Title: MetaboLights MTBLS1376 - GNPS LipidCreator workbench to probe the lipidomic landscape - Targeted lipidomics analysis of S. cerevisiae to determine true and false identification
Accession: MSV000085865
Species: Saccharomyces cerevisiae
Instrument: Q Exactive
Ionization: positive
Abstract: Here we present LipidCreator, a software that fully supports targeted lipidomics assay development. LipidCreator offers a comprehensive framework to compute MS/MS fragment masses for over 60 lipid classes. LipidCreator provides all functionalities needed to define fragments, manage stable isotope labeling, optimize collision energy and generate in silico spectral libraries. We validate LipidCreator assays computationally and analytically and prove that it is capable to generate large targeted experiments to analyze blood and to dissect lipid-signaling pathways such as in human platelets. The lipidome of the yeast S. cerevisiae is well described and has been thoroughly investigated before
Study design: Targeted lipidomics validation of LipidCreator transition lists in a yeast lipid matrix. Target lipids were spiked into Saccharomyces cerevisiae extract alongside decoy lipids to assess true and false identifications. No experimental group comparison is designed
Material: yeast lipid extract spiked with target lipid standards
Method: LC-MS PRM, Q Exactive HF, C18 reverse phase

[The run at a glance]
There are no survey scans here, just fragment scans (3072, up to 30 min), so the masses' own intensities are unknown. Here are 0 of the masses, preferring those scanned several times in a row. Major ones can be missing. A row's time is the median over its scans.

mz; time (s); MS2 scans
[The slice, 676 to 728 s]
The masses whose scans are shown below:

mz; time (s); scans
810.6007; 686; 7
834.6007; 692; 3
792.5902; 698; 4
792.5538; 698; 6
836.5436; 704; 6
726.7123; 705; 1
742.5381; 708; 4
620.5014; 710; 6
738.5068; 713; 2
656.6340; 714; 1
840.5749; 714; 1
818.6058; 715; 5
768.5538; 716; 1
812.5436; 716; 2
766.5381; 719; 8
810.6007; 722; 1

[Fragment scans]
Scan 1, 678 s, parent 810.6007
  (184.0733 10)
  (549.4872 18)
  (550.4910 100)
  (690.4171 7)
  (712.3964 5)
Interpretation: Composition C46H85NO8P+; not identified further.

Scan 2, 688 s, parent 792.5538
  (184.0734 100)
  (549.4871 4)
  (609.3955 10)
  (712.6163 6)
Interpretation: Composition C45H79NO8P+; not identified further. Confidence 0.94.
Peaks: 549.4871 C35H65O4+

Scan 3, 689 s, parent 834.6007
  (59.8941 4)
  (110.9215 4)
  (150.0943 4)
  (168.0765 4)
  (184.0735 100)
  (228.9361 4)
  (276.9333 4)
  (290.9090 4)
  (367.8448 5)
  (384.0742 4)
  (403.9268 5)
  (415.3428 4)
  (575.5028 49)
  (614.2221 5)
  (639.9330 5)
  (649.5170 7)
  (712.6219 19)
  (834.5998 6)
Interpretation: PC 40:6, C48H84NO8P, [M+H]+; phosphatidylcholine by its class-specific fragments.
Peaks: 415.3428 C24H47O5+ | 575.5028 C37H67O4+ | 649.5170 C36H74O7P+ | 834.5998 C48H85NO8P+ precursor

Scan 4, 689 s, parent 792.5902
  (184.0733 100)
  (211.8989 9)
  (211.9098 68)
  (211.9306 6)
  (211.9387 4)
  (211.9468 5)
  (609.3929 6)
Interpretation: [M+H]+ of PC O-38:6, C46H82NO7P (rule-based lipid annotation).
Peaks: 609.3929 C34H58O7P+

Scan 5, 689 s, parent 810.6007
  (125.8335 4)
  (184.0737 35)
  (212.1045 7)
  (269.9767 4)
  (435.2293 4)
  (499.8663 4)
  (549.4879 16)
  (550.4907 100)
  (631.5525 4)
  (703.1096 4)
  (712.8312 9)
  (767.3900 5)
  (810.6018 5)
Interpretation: Composition C46H85NO8P+; not identified further.

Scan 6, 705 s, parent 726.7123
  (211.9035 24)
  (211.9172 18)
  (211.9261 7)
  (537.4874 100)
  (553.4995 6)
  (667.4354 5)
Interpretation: Tentative composition C49H92NO2+.

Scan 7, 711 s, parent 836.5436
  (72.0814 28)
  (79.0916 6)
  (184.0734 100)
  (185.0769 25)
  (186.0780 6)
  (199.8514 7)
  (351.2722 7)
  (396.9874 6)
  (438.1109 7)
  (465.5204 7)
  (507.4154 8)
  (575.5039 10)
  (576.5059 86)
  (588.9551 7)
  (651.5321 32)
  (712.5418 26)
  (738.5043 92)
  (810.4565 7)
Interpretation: Level 3: PS 40:6 | C46H78NO10P | [M+H]+.
Peaks: 72.0814 C4H10N+ | 575.5039 C37H67O4+ | 712.5418 C44H75NO4P+

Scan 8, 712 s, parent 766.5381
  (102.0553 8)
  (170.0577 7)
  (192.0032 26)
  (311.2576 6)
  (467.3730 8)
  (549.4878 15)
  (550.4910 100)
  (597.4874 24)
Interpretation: Tentative composition C43H77NO8P+.

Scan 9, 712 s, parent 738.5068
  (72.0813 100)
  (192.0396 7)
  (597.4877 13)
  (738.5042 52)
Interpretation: Probably PE 36:5, C41H72NO8P, as [M+H]+. Confidence 0.71.
Peaks: 72.0813 C4H10N+ | 597.4877 C39H65O4+ | 738.5042 C41H73NO8P+ precursor

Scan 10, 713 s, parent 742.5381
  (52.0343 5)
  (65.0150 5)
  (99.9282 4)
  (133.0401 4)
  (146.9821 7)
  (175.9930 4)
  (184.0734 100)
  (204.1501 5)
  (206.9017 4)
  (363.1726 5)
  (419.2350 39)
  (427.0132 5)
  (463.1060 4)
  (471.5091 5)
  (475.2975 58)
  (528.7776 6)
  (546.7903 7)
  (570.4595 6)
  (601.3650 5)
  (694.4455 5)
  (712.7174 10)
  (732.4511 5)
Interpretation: Likely formula C41H76NO8P ([M+H]+, ion C41H77NO8P+). Confidence 0.79.
Peaks: 363.1726 C20H28O4P+

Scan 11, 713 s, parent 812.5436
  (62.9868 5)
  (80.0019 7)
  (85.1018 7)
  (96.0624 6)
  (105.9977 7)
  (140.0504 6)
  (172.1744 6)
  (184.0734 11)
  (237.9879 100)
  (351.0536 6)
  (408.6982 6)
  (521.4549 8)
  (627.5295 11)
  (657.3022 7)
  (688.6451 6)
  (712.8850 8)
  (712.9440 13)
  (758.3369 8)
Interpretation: Probably PS 38:4, C44H78NO10P, as [M+H]+. Confidence 0.74.
Peaks: 85.1018 C6H13+ | 140.0504 C10H6N+ | 237.9879 C6H7O8P+•

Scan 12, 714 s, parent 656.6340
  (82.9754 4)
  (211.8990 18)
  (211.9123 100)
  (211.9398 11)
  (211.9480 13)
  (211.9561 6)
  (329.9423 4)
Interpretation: Likely inorganic or metal-containing ion. Confidence 0.80.

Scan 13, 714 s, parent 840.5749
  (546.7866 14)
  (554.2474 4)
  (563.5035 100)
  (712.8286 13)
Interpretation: Tentative composition C46H83NO10P+.
Peaks: 563.5035 C36H67O4+

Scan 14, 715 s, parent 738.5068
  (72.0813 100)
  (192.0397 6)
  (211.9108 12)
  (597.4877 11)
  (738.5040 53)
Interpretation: Probably PE 36:5, C41H72NO8P, as [M+H]+. Confidence 0.70.
Peaks: 72.0813 C4H10N+ | 597.4877 C39H65O4+ | 738.5040 C41H73NO8P+ precursor

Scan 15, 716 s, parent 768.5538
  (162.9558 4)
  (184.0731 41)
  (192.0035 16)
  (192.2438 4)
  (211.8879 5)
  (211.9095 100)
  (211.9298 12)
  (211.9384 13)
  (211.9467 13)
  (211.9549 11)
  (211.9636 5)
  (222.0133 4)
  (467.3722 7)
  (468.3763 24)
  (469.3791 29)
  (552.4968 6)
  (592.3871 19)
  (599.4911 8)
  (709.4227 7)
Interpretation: Tentative composition C43H79NO8P+. Some main peaks are unassigned, so the spectrum may be mixed.

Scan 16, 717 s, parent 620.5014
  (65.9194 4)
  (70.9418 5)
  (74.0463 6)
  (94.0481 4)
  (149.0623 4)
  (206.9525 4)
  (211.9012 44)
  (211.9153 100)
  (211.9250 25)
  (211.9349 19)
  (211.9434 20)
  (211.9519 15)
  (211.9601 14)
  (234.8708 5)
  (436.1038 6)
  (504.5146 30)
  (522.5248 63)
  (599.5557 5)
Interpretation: Composition C34H71NO6P+; not identified further. Some main peaks are unassigned, so the spectrum may be mixed.

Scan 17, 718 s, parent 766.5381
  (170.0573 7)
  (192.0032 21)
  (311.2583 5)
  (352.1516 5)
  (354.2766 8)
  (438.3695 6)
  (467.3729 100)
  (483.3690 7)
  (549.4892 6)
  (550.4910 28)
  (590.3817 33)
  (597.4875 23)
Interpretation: Likely formula C43H76NO8P ([M+H]+, ion C43H77NO8P+). Confidence 0.96.
Possible structures for C43H76NO8P [M+H]+ (probability): 0.04 CCC=CCC=CCC=CCC=CCC=CCCCC(=O)OC(COC(=O)CCCCCCCCCCCCCCC)COP(=O)(O)OCCN(C)C | 0.03 CCCCCC=CCC=CCC=CCC=CCCCC(=O)OCC(COP(=O)(O)OCCN(C)C)OC(=O)CCCCCCCC=CCCCCCC | 0.03 CCC=CCC=CCC=CCC=CCCCCC(=O)OC(COC(=O)CCCCCCCC=CCCCCCCCC)COP(=O)(O)OCCN(C)C | 0.90 not listed
Peaks: 170.0573 C4H13NO4P+ | 311.2583 C19H35O3+ | 352.1516 C14H27NO7P+ | 354.2766 C17H41NO4P+ | 467.3729 C28H51O5+ | 549.4892 C35H65O4+ | 590.3817 C30H57NO8P+

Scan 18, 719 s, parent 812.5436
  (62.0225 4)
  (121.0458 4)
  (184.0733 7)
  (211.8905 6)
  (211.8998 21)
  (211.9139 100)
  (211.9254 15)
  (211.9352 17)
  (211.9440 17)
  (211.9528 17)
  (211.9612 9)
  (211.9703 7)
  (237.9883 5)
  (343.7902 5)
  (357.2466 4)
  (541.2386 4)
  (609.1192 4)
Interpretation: Tentative composition C44H79NO10P+. This scan alone may not settle the call. Some main peaks are unassigned, so the spectrum may be mixed.

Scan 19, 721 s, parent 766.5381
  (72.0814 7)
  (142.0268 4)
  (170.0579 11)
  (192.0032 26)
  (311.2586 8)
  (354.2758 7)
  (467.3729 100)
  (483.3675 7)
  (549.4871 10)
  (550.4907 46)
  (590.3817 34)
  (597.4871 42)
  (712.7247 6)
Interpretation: Likely formula C43H76NO8P ([M+H]+, ion C43H77NO8P+). Confidence 0.96. Likely class: Glycerophospholipids.
Possible structures for C43H76NO8P [M+H]+ (probability): 0.04 CCC=CCC=CCC=CCC=CCC=CCCCC(=O)OC(COC(=O)CCCCCCCCCCCCCCC)COP(=O)(O)OCCN(C)C | 0.03 CCCCCC=CCC=CCC=CCC=CCCCC(=O)OCC(COP(=O)(O)OCCN(C)C)OC(=O)CCCCCCCC=CCCCCCC | 0.03 CCC=CCC=CCC=CCC=CCCCCC(=O)OC(COC(=O)CCCCCCCC=CCCCCCCCC)COP(=O)(O)OCCN(C)C | 0.90 not listed
Peaks: 72.0814 C4H10N+ | 142.0268 C2H9NO4P+ | 170.0579 C4H13NO4P+ | 311.2586 C19H35O3+ | 467.3729 C28H51O5+ | 549.4871 C35H65O4+ | 590.3817 C30H57NO8P+

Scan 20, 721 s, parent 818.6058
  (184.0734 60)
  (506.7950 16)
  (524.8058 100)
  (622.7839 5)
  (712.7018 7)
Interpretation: [M+H]+ of PC O-40:7, C48H84NO7P (rule-based lipid annotation).

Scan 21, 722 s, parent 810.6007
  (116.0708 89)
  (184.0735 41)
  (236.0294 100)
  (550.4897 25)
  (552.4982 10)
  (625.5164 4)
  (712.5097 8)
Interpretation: Composition C46H85NO8P+; not identified further. Confidence 0.96.
Peaks: 116.0708 C5H10NO2+ | 552.4982 C34H66NO4+ | 625.5164 C34H74O7P+

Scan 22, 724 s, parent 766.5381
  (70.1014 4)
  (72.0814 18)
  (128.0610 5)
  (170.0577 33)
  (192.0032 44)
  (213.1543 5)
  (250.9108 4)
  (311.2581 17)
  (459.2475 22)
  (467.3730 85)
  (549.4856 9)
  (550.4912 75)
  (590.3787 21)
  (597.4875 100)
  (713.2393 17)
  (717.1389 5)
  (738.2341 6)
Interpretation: Likely formula C43H76NO8P ([M+H]+, ion C43H77NO8P+). Confidence 0.94. Likely class: Glycerophospholipids.
Possible structures for C43H76NO8P [M+H]+ (probability): 0.04 CCC=CCC=CCC=CCC=CCC=CCCCC(=O)OC(COC(=O)CCCCCCCCCCCCCCC)COP(=O)(O)OCCN(C)C | 0.03 CCCCCC=CCC=CCC=CCC=CCCCC(=O)OCC(COP(=O)(O)OCCN(C)C)OC(=O)CCCCCCCC=CCCCCCC | 0.03 CCC=CCC=CCC=CCC=CCCCCC(=O)OC(COC(=O)CCCCCCCC=CCCCCCCCC)COP(=O)(O)OCCN(C)C | 0.90 not listed
Peaks: 72.0814 C4H10N+ | 170.0577 C4H13NO4P+ | 311.2581 C19H35O3+ | 467.3730 C28H51O5+

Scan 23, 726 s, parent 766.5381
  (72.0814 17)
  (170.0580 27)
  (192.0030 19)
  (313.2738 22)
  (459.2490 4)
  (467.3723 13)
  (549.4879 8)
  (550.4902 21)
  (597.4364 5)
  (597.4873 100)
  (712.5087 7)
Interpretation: Tentatively CCC=CCC=CCC=CCC=CCC=CCCCC(=O)OCC(COP(=O)(O)OCCN(C)C)OC(=O)CCCCCCCCCCCCCCC or a related isomer (C43H76NO8P, [M+H]+). Confidence 0.53.
Possible structures for C43H76NO8P [M+H]+ (probability): 0.19 CCC=CCC=CCC=CCC=CCC=CCCCC(=O)OCC(COP(=O)(O)OCCN(C)C)OC(=O)CCCCCCCCCCCCCCC | 0.17 CCC=CCC=CCC=CCC=CCC=CCCCC(=O)OC(COC(=O)CCCCCCCCCCCCCCC)COP(=O)(O)OCCN(C)C | 0.10 CCCCCC=CCC=CCC=CCCCCC(=O)OC(COC(=O)CCCCCCCC=CCC=CCCCCC)COP(=O)(O)OCCN(C)C | 0.04 CCCCC=CCCCCCCCC(=O)OC(COC(=O)CCCCCC=CCC=CCC=CCC=CCCCCC)COP(=O)(O)OCCN(C)C | 0.03 CCCCC=CCCCCCCCC(=O)OCC(COP(=O)(O)OCCN(C)C)OC(=O)CCCCCC=CCC=CCC=CCC=CCCCCC | 0.47 not listed
Peaks: 72.0814 C4H10N+ | 170.0580 C4H13NO4P+ | 313.2738 C19H37O3+ | 467.3723 C28H51O5+ | 549.4879 C35H65O4+ | 712.5087 C43H71NO5P+ (3 H2O lost)

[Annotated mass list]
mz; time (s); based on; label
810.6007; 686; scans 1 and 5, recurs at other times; probably C46H85NO8P+ (perhaps background, or a peak's tail)
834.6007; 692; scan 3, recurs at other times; PC 40:6, C48H84NO8P [M+H]+ (perhaps background, or a peak's tail)
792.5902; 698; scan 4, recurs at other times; PC O-38:6, C46H82NO7P [M+H]+ (perhaps background, or a peak's tail)
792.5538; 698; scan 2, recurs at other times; C45H79NO8P+ (perhaps background, or a peak's tail)
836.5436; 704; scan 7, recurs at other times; PS 40:6, C46H78NO10P [M+H]+ (perhaps background, or a peak's tail)
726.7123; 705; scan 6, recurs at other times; tentatively C49H92NO2+ (perhaps background, or a peak's tail)
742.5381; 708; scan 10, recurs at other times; probably C41H76NO8P [M+H]+ (perhaps background, or a peak's tail)
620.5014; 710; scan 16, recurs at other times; probably C34H71NO6P+ (the spectrum may be mixed) (perhaps background, or a peak's tail)
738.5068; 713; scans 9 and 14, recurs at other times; likely PE 36:5, C41H72NO8P [M+H]+ (perhaps background, or a peak's tail)
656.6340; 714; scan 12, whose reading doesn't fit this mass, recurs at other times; no label (perhaps background, or a peak's tail)
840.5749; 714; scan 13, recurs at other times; tentatively C46H83NO10P+ (perhaps background, or a peak's tail)
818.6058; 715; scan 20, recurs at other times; PC O-40:7, C48H84NO7P [M+H]+ (perhaps background, or a peak's tail)
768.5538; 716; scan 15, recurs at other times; tentatively C43H79NO8P+ (the spectrum may be mixed) (perhaps background, or a peak's tail)
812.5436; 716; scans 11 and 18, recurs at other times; likely PS 38:4, C44H78NO10P [M+H]+ (perhaps background, or a peak's tail)
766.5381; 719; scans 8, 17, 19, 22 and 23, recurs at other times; tentatively CCC=CCC=CCC=CCC=CCC=CCCCC(=O)OCC(COP(=O)(O)OCCN(C)C)OC(=O)CCCCCCCCCCCCCCC or an isomer, C43H76NO8P [M+H]+ (perhaps background, or a peak's tail)
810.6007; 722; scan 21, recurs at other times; C46H85NO8P+ (perhaps background, or a peak's tail)